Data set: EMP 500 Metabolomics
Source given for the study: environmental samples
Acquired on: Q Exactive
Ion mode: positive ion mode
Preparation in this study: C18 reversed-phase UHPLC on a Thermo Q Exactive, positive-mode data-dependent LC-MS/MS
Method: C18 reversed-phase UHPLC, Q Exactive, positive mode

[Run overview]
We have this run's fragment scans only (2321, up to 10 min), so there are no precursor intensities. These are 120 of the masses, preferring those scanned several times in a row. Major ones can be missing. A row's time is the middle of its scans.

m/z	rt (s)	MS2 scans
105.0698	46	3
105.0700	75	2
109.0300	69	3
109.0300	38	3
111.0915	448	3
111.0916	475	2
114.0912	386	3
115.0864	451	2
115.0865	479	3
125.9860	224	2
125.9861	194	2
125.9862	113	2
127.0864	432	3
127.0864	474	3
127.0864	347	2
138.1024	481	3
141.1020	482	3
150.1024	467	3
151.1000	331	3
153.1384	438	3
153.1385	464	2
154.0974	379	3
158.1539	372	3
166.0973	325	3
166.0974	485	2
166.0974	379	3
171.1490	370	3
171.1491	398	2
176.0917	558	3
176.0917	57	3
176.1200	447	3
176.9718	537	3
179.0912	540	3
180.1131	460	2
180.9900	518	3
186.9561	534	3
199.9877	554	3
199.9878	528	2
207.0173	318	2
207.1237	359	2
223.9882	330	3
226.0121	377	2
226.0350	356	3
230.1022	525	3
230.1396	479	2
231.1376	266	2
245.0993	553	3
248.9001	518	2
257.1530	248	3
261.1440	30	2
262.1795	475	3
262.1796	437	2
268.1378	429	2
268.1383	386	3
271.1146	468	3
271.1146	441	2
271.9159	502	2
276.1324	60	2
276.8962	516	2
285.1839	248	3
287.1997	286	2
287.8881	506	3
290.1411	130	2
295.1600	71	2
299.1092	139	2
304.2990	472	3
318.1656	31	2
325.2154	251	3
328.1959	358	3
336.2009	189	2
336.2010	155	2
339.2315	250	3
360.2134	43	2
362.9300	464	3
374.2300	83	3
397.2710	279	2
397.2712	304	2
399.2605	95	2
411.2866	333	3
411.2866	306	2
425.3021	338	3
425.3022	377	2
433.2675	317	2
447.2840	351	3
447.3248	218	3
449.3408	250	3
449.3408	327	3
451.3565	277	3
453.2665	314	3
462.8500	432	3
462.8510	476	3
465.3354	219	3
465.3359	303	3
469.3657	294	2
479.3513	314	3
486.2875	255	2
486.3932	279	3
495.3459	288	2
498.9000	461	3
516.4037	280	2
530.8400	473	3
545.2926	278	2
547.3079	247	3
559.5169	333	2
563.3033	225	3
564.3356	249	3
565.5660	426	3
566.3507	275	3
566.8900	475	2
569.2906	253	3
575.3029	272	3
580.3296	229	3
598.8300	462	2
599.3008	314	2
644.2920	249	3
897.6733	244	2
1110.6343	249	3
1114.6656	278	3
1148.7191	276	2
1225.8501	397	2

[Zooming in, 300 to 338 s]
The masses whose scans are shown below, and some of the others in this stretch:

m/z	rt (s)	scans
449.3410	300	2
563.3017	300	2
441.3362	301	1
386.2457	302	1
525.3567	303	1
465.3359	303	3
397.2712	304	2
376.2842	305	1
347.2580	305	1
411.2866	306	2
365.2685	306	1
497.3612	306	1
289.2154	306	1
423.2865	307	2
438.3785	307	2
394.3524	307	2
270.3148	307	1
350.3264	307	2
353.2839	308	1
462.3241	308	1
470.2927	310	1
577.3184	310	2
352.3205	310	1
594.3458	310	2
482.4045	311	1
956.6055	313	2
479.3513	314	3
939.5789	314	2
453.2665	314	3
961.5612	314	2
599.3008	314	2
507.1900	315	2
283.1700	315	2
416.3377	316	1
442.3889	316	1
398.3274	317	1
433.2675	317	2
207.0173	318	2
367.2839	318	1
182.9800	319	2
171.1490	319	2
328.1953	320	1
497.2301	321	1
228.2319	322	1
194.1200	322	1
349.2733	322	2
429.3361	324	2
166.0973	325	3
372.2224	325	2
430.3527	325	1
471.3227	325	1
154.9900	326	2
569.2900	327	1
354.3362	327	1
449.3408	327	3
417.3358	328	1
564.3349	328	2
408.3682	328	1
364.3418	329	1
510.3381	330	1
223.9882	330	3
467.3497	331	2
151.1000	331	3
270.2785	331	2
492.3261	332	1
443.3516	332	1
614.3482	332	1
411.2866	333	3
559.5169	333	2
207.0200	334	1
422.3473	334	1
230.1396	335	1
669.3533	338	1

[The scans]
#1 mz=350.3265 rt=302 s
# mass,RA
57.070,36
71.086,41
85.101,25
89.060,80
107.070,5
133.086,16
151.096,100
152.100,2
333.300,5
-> [M+NH4]+ of C19H40O4; a weak lead is 2-[2-(2-tridecoxyethoxy)ethoxy]ethanol, CCCCCCCCCCCCCOCCOCCOCCO or something close to it. Class: Organooxygen compounds.
Fragment ions: m/z 57.070 C4H9+; m/z 71.086 C5H11+; m/z 85.101 C6H13+; m/z 107.070 C4H11O3+; m/z 151.096 C6H15O4+; m/z 333.300 C19H41O4+ (NH3 lost)

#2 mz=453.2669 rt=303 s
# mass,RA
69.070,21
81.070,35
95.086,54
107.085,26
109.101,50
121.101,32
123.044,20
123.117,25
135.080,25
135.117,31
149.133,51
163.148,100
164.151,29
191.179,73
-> Tentative composition C25H41O5S+.
Fragment ions: m/z 69.070 C5H9+; m/z 81.070 C6H9+; m/z 95.086 C7H11+; m/z 107.085 C8H11+; m/z 109.101 C8H13+; m/z 121.101 C9H13+; m/z 123.044 C7H7O2+; m/z 123.117 C9H15+; m/z 135.080 C9H11O+; m/z 135.117 C10H15+; m/z 149.133 C11H17+; m/z 163.148 C12H19+; m/z 191.179 C14H23+
Candidates for C25H40O5S [M+H]+, with the chance of each: halisulfate-7, CC1CCC2C(=CCCC2(C)C)C1(C)CCC(CCCc1ccoc1)COS(=O)(=O)O: 0.10; CC(=CCCC(CCCc1ccoc1)COS(=O)(=O)O)CCC1(C)C(C)=CCCC1C: 0.05; CC1=CCC2C(C)(C)CCCC2(C)C1CC(OS(=O)(=O)O)C(C)CCCc1ccoc1: 0.04; C=C1CCCC2C1(C)CCC(C)C2(C)CCC(CCCc1ccoc1)COS(=O)(=O)O: 0.03; not listed: 0.78

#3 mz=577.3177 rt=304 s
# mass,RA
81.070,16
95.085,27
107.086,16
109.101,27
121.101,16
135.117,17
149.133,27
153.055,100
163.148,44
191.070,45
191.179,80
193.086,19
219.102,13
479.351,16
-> Small ions: 163.148 C12H19+, 153.055 C8H9O3+, 149.133 C11H17+, 135.117 C10H15+, 121.101 C9H13+, 109.101 C8H13+, 107.086 C8H11+, 95.085 C7H11+, 81.070 C6H9+.

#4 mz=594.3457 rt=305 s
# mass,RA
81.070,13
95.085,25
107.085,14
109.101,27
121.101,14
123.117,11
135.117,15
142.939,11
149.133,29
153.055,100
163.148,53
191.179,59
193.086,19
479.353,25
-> Small ions: 163.148 C12H19+, 153.055 C8H9O3+, 149.133 C11H17+, 135.117 C10H15+, 123.117 C9H15+, 121.101 C9H13+, 109.101 C8H13+, 107.085 C8H11+, 95.085 C7H11+, 81.070 C6H9+.

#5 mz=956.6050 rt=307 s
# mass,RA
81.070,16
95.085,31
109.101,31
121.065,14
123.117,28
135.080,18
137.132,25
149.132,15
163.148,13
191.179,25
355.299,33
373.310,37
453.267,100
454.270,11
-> Small ions: 163.148 C12H19+, 149.132 C11H17+, 137.132 C10H17+, 135.080 C9H11O+, 123.117 C9H15+, 109.101 C8H13+, 95.085 C7H11+, 81.070 C6H9+.

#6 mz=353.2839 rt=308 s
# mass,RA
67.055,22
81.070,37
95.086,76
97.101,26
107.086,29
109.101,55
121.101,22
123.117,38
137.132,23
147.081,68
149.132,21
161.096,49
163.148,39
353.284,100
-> The ion is C25H37O+.
Fragment ions: m/z 67.055 C5H7+; m/z 81.070 C6H9+; m/z 95.086 C7H11+; m/z 97.101 C7H13+; m/z 107.086 C8H11+; m/z 109.101 C8H13+; m/z 121.101 C9H13+; m/z 123.117 C9H15+; m/z 137.132 C10H17+; m/z 147.081 C10H11O+; m/z 149.132 C11H17+; m/z 161.096 C11H13O+; m/z 163.148 C12H19+; m/z 353.284 precursor

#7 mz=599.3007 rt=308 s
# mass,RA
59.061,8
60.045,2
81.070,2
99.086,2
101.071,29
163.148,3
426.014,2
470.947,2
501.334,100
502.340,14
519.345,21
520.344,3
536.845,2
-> Mass differences fit SO3 to 519.345. Small ions: 101.071 C4H9N2O+, 59.061 C2H7N2+.

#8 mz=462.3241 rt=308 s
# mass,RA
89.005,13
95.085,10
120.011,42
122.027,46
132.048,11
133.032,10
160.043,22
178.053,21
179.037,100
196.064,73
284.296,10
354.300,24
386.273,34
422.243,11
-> Ion C24H48NO5S+, likely [M+H]+ of C24H47NO5S; structure open. Class: Carboxylic acids and derivatives.
Fragment ions: m/z 89.005 C3H5OS+; m/z 95.085 C7H11+; m/z 120.011 C3H6NO2S+; m/z 122.027 C3H8NO2S+; m/z 132.048 C5H10NOS+; m/z 133.032 C5H9O2S+; m/z 160.043 C6H10NO2S+; m/z 178.053 C6H12NO3S+; m/z 179.037 C6H11O4S+; m/z 196.064 C6H14NO4S+; m/z 284.296 C18H38NO+; m/z 354.300 C21H40NO3+; m/z 386.273 C21H40NO3S+ (C3H8O2 lost)
Candidates for C24H47NO5S [M+H]+, with the chance of each: CCCCCCCCCCCCCCCCCC(=O)NC(CSCC(O)CO)C(=O)O: 0.49; CCCCCCCCCCCCCCCCCC(=O)NC(CSC(CO)CO)C(=O)O: 0.06; not listed: 0.45

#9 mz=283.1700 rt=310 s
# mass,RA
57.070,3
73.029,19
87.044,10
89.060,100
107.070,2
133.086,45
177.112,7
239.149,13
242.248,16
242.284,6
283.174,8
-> Small ions: 133.086 C6H13O3+, 89.060 C4H9O2+, 87.044 C4H7O2+, 73.029 C3H5O2+. Often a marker: 133.086 (polyethylene glycol unit), 89.060 (polyethylene glycol unit); isomers are possible.

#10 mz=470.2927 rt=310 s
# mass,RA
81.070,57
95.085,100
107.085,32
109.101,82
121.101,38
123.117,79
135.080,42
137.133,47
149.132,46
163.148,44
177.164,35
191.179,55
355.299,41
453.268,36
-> Ion C25H44NO5S+, likely [M+NH4]+ of C25H40O5S; structure open.
Fragment ions: m/z 81.070 C6H9+; m/z 95.085 C7H11+; m/z 107.085 C8H11+; m/z 109.101 C8H13+; m/z 121.101 C9H13+; m/z 123.117 C9H15+; m/z 135.080 C9H11O+; m/z 137.133 C10H17+; m/z 149.132 C11H17+; m/z 163.148 C12H19+; m/z 177.164 C13H21+; m/z 191.179 C14H23+; m/z 453.268 C25H41O5S+ (NH3 lost)
Candidates for C25H40O5S [M+NH4]+, with the chance of each: halisulfate-7, CC1CCC2C(=CCCC2(C)C)C1(C)CCC(CCCc1ccoc1)COS(=O)(=O)O: 0.10; C=C1CCCC2C1(C)CCC(C)C2(C)CCC(CCCc1ccoc1)COS(=O)(=O)O: 0.05; not listed: 0.85

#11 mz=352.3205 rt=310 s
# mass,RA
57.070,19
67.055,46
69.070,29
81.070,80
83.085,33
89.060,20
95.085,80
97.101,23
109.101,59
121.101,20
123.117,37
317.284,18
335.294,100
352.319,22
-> Ion C22H42NO2+, likely [M+NH4]+ of C22H38O2; structure open. Class: Fatty Acyls.
Fragment ions: m/z 57.070 C4H9+; m/z 67.055 C5H7+; m/z 69.070 C5H9+; m/z 81.070 C6H9+; m/z 83.085 C6H11+; m/z 95.085 C7H11+; m/z 97.101 C7H13+; m/z 109.101 C8H13+; m/z 121.101 C9H13+; m/z 123.117 C9H15+; m/z 317.284 C22H37O+ (H2O + NH3 lost); m/z 335.294 C22H39O2+ (NH3 lost); m/z 352.319 precursor

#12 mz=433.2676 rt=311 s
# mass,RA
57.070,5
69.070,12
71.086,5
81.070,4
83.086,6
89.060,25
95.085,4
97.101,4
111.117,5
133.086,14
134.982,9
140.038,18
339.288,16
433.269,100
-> Ion C20H43NaO6P+, likely [M+Na]+ of C20H43O6P; structure open. Class: Glycerophospholipids.
Fragment ions: m/z 57.070 C4H9+; m/z 69.070 C5H9+; m/z 71.086 C5H11+; m/z 81.070 C6H9+; m/z 83.086 C6H11+; m/z 89.060 C4H9O2+; m/z 95.085 C7H11+; m/z 97.101 C7H13+; m/z 111.117 C8H15+; m/z 133.086 C6H13O3+; m/z 134.982 CH5NaO4P+; m/z 339.288 C19H40NaO3+ (CH3O3P lost); m/z 433.269 precursor

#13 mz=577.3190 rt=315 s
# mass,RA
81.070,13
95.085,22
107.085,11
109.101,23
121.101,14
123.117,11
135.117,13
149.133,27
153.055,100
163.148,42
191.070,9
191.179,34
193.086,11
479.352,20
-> Small ions: 163.148 C12H19+, 153.055 C8H9O3+, 149.133 C11H17+, 135.117 C10H15+, 123.117 C9H15+, 121.101 C9H13+, 109.101 C8H13+, 107.085 C8H11+, 95.085 C7H11+, 81.070 C6H9+. Ranked ion formulas (unconfirmed): C32H51O5P2+ 0.40.

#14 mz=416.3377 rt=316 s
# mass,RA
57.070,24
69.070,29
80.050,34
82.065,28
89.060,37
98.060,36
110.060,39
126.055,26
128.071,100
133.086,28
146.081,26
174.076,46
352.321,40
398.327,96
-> The ion is C23H46NO5+.
Fragment ions: m/z 57.070 C4H9+; m/z 69.070 C5H9+; m/z 80.050 C5H6N+; m/z 82.065 C5H8N+; m/z 98.060 C5H8NO+; m/z 110.060 C6H8NO+; m/z 126.055 C6H8NO2+; m/z 128.071 C6H10NO2+; m/z 146.081 C6H12NO3+; m/z 174.076 C7H12NO4+; m/z 352.321 C22H42NO2+ (CH2O2 + H2O lost); m/z 398.327 C23H44NO4+ (H2O lost)

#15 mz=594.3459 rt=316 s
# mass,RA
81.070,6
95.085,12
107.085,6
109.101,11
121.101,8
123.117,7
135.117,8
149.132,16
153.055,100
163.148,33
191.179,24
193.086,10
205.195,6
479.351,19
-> Small ions: 163.148 C12H19+, 153.055 C8H9O3+, 149.132 C11H17+, 135.117 C10H15+, 123.117 C9H15+, 121.101 C9H13+, 109.101 C8H13+, 107.085 C8H11+, 95.085 C7H11+, 81.070 C6H9+.

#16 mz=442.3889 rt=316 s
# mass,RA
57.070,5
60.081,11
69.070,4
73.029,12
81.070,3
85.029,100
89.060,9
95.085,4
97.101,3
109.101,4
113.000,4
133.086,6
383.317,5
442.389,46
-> CAR 19:0, C26H51NO4, [M+H]+; acylcarnitine by its class-specific fragments. Branching and the place of the chain on the backbone are not determined.
Fragment ions: m/z 57.070 C4H9+; m/z 60.081 C3H10N+; m/z 73.029 C3H5O2+; m/z 85.029 C4H5O2+; m/z 95.085 C7H11+; m/z 383.317 C23H43O4+ (C3H9N lost); m/z 442.389 precursor

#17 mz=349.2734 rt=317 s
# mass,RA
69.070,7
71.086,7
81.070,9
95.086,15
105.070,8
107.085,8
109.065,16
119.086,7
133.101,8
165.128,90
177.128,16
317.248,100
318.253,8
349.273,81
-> The ion is C22H37O3+.
Fragment ions: m/z 69.070 C5H9+; m/z 71.086 C5H11+; m/z 81.070 C6H9+; m/z 95.086 C7H11+; m/z 105.070 C8H9+; m/z 107.085 C8H11+; m/z 109.065 C7H9O+; m/z 119.086 C9H11+; m/z 133.101 C10H13+; m/z 165.128 C11H17O+; m/z 177.128 C12H17O+; m/z 317.248 C21H33O2+ (CH4O lost); m/z 349.273 precursor

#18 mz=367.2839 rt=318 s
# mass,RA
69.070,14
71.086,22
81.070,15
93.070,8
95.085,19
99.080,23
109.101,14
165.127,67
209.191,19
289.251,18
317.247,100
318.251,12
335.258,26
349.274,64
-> The ion is C22H39O4+.
Fragment ions: m/z 69.070 C5H9+; m/z 71.086 C5H11+; m/z 81.070 C6H9+; m/z 93.070 C7H9+; m/z 95.085 C7H11+; m/z 99.080 C6H11O+; m/z 109.101 C8H13+; m/z 165.127 C11H17O+; m/z 209.191 C14H25O+; m/z 289.251 C20H33O+ (C2H6O3 lost); m/z 317.247 C21H33O2+; m/z 335.258 C21H35O3+ (CH4O lost); m/z 349.274 C22H37O3+ (H2O lost)

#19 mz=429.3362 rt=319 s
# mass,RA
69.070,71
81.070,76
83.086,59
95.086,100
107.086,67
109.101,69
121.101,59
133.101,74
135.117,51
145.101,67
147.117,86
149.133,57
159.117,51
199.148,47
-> Ion C28H45O3+, likely [M+H]+ of C28H44O3; structure open.
Fragment ions: m/z 69.070 C5H9+; m/z 81.070 C6H9+; m/z 83.086 C6H11+; m/z 95.086 C7H11+; m/z 107.086 C8H11+; m/z 109.101 C8H13+; m/z 121.101 C9H13+; m/z 133.101 C10H13+; m/z 135.117 C10H15+; m/z 145.101 C11H13+; m/z 147.117 C11H15+; m/z 149.133 C11H17+; m/z 159.117 C12H15+; m/z 199.148 C15H19+

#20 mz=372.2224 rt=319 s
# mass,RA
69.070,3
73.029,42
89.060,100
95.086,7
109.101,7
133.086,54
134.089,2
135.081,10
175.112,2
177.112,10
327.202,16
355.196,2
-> Ion C15H34NO9+, likely [M+NH4]+ of C15H30O9; structure open. Class: Carboxylic acids and derivatives.
Fragment ions: m/z 73.029 C3H5O2+; m/z 89.060 C4H9O2+; m/z 95.086 C7H11+; m/z 109.101 C8H13+; m/z 133.086 C6H13O3+; m/z 135.081 C9H11O+; m/z 177.112 C8H17O4+; m/z 327.202 C14H31O8+ (CH3NO lost)
Candidates for C15H30O9 [M+NH4]+, with the chance of each: O=COCCOCCOCCOCCOCCOCCOCCO (in silico): 0.22; O=C(O)CCOCCOCCOCCOCCOCCOCCO: 0.05; not listed: 0.73

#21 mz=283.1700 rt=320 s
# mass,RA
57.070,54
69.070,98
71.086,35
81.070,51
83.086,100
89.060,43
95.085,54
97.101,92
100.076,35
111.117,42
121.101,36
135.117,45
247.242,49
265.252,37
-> Tentative composition C19H23O2+. May be an in-source fragment.
Fragment ions: m/z 57.070 C4H9+; m/z 69.070 C5H9+; m/z 71.086 C5H11+; m/z 81.070 C6H9+; m/z 83.086 C6H11+; m/z 95.085 C7H11+; m/z 97.101 C7H13+; m/z 111.117 C8H15+; m/z 121.101 C9H13+; m/z 135.117 C10H15+

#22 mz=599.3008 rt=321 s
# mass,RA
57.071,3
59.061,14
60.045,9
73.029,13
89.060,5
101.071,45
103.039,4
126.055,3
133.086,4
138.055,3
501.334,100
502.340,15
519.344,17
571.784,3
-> Mass differences fit SO3 to 519.344. Small ions: 101.071 C4H9N2O+, 89.060 C4H9O2+, 73.029 C3H5O2+, 60.045 C2H6NO+, 59.061 C2H7N2+.

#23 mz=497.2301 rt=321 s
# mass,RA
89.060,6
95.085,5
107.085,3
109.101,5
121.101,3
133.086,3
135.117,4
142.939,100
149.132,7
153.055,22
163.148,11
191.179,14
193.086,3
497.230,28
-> Small ions: 163.148 C12H19+, 153.055 C8H9O3+, 149.132 C11H17+, 109.101 C8H13+, 95.085 C7H11+, 89.060 C4H9O2+.

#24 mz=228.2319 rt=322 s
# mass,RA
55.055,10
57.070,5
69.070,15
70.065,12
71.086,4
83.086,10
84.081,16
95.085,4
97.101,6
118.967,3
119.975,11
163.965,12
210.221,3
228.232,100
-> Ion C14H30NO+, likely [M+H]+ of C14H29NO; structure open.
Fragment ions: m/z 55.055 C4H7+; m/z 57.070 C4H9+; m/z 69.070 C5H9+; m/z 70.065 C4H8N+; m/z 71.086 C5H11+; m/z 83.086 C6H11+; m/z 84.081 C5H10N+; m/z 95.085 C7H11+; m/z 97.101 C7H13+; m/z 210.221 C14H28N+ (H2O lost); m/z 228.232 precursor

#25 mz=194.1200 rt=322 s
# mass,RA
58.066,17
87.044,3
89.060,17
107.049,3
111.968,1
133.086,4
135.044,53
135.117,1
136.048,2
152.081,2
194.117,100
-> Ion C11H16NO2+, likely [M+H]+ of C11H15NO2; structure open.
Fragment ions: m/z 58.066 C3H8N+; m/z 87.044 C4H7O2+; m/z 107.049 C7H7O+ (C4H9NO lost); m/z 135.044 C8H7O2+ (C3H9N lost); m/z 194.117 precursor
Candidates for C11H15NO2 [M+H]+, with the chance of each: Butyl 4-aminobenzoate, CCCCOC(=O)c1ccc(N)cc1: 0.20; pentyl pyridine-4-carboxylate, CCCCCOC(=O)c1ccncc1: 0.04; not listed: 0.76

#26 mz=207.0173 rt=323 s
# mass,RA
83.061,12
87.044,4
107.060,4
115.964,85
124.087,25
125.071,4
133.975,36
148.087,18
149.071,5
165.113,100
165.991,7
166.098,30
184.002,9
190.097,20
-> Small ions: 83.061 C4H7N2+.

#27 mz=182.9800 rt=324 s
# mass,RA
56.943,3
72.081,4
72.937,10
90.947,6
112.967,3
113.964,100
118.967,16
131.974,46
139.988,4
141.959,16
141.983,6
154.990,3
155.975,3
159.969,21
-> Reads as inorganic or metal-containing ion.

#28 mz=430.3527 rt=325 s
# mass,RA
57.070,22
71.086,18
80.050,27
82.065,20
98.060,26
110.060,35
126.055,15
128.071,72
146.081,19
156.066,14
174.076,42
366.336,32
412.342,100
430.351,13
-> Ion C24H48NO5+, likely [M+H]+ of C24H47NO5; structure open.
Fragment ions: m/z 57.070 C4H9+; m/z 71.086 C5H11+; m/z 80.050 C5H6N+; m/z 82.065 C5H8N+; m/z 98.060 C5H8NO+; m/z 110.060 C6H8NO+; m/z 126.055 C6H8NO2+; m/z 128.071 C6H10NO2+; m/z 146.081 C6H12NO3+; m/z 156.066 C7H10NO3+; m/z 174.076 C7H12NO4+; m/z 366.336 C23H44NO2+ (CH2O2 + H2O lost); m/z 412.342 C24H46NO4+ (H2O lost); m/z 430.351 precursor

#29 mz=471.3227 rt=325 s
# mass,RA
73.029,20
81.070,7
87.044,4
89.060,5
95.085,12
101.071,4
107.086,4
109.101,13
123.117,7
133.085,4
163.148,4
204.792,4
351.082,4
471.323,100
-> Tentative composition C28H48KO3+. Another ion of the same compound would help confirm this.
Fragment ions: m/z 73.029 C3H5O2+; m/z 81.070 C6H9+; m/z 87.044 C4H7O2+; m/z 95.085 C7H11+; m/z 107.086 C8H11+; m/z 109.101 C8H13+; m/z 123.117 C9H15+; m/z 163.148 C12H19+; m/z 471.323 precursor

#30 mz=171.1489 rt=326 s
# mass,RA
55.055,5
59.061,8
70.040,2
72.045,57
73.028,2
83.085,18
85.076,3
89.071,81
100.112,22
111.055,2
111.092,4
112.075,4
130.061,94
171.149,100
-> Ion C9H19N2O+, likely [M+H]+ of C9H18N2O; structure open.
Fragment ions: m/z 55.055 C4H7+; m/z 59.061 C2H7N2+; m/z 72.045 C3H6NO+ (C6H13N lost); m/z 83.085 C6H11+ (C3H8N2O lost); m/z 89.071 C3H9N2O+ (C6H10 lost); m/z 100.112 C6H14N+ (C3H5NO lost); m/z 171.149 precursor
Candidates for C9H18N2O [M+H]+, with the chance of each: 3-amino-N-cyclohexylpropanamide, NCCC(=O)NC1CCCCC1: 0.21; 3-amino-N-(1-methylcyclopentyl)propanamide, CC1(NC(=O)CCN)CCCC1: 0.05; 2-amino-N-cyclohexylpropanamide, CC(N)C(=O)NC1CCCCC1: 0.03; 3-Cyclohexyl-1,1-dimethylurea, CN(C)C(=O)NC1CCCCC1: 0.03; not listed: 0.68

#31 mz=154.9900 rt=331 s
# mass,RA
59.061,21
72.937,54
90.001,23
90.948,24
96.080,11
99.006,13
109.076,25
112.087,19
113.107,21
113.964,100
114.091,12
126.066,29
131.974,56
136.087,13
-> Likely iron adduct ion: FeC4H7N2O+.

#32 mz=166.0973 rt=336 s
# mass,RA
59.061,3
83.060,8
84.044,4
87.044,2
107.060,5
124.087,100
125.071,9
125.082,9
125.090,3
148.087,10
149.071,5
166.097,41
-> The ion is C8H12N3O+.
Fragment ions: m/z 83.060 C4H7N2+ (C4H5NO lost); m/z 84.044 C4H6NO+ (C4H6N2 lost); m/z 107.060 C6H7N2+ (C2H5NO lost); m/z 124.087 C6H10N3+ (C2H2O lost); m/z 125.071 C6H9N2O+ (C2H3N lost); m/z 148.087 C8H10N3+ (H2O lost); m/z 149.071 C8H9N2O+ (NH3 lost); m/z 166.097 precursor

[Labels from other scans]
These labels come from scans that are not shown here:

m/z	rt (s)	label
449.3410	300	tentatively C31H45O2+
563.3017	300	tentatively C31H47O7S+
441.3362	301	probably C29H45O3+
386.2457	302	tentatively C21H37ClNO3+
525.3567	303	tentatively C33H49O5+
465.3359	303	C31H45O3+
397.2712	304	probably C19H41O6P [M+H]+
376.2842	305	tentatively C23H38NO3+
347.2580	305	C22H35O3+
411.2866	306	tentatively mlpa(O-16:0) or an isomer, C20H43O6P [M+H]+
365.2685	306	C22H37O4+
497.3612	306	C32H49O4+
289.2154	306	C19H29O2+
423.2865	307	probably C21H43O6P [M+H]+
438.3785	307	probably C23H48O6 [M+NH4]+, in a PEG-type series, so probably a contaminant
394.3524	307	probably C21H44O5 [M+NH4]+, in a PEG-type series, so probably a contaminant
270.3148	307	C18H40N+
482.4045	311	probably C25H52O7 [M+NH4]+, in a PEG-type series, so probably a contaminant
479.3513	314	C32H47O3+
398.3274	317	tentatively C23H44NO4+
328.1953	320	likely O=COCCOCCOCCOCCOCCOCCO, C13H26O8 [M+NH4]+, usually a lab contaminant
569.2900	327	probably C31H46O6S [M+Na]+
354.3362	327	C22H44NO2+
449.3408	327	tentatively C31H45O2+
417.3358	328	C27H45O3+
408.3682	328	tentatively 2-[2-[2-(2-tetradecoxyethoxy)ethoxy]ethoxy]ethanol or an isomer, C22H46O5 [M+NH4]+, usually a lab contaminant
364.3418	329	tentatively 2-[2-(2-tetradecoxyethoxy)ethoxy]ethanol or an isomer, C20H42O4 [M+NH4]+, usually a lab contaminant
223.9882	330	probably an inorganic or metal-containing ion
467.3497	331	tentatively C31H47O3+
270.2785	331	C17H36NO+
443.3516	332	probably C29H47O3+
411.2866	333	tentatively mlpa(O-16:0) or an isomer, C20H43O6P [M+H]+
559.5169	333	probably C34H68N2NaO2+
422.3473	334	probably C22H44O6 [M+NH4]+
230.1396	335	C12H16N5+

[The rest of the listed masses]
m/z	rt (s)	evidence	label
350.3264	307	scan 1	tentatively 2-[2-(2-tridecoxyethoxy)ethoxy]ethanol or an isomer, C19H40O4 [M+NH4]+, usually a lab contaminant
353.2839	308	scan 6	C25H37O+
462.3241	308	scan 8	probably C24H47NO5S [M+H]+
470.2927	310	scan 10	probably C25H40O5S [M+NH4]+
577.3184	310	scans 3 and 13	not assigned
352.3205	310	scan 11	probably C22H38O2 [M+NH4]+
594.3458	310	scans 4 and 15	not assigned
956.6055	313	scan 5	not assigned
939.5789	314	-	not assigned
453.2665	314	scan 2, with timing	probably [M+H]+ of the molecule that gives 470.2927 (C25H40O5S)
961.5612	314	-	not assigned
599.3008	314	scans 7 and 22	not assigned
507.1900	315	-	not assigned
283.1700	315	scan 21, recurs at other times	tentatively C19H23O2+ (perhaps background, or a peak's tail)
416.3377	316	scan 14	C23H46NO5+
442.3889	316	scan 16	CAR 19:0, C26H51NO4 [M+H]+
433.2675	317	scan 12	probably C20H43O6P [M+Na]+
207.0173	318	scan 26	not assigned
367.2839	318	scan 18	C22H39O4+
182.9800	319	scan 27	probably an inorganic or metal-containing ion
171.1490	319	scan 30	probably C9H18N2O [M+H]+
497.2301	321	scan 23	not assigned
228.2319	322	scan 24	probably C14H29NO [M+H]+
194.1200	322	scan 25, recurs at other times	probably C11H15NO2 [M+H]+ (perhaps background, or a peak's tail)
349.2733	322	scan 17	C22H37O3+
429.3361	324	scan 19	probably C28H44O3 [M+H]+
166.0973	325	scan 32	C8H12N3O+
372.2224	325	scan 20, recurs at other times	probably C15H30O9 [M+NH4]+ (perhaps background, or a peak's tail)
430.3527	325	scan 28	probably C24H47NO5 [M+H]+
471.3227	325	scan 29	tentatively C28H48KO3+
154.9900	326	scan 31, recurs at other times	probably an iron adduct ion (perhaps background, or a peak's tail)
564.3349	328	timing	probably [M+NH4]+ of the molecule that gives 569.2900 (C31H46O6S)
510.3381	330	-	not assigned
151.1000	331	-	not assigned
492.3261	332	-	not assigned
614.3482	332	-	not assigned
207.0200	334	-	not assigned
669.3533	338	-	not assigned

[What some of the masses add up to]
- At 310 s, 2 masses probably come from one molecule, C25H40O5S: 470.2927 [M+NH4]+ and 453.2665 [M+H]+.
- At 327 s, 2 masses probably come from one molecule, C31H46O6S: 569.2900 [M+Na]+ and 564.3349 [M+NH4]+.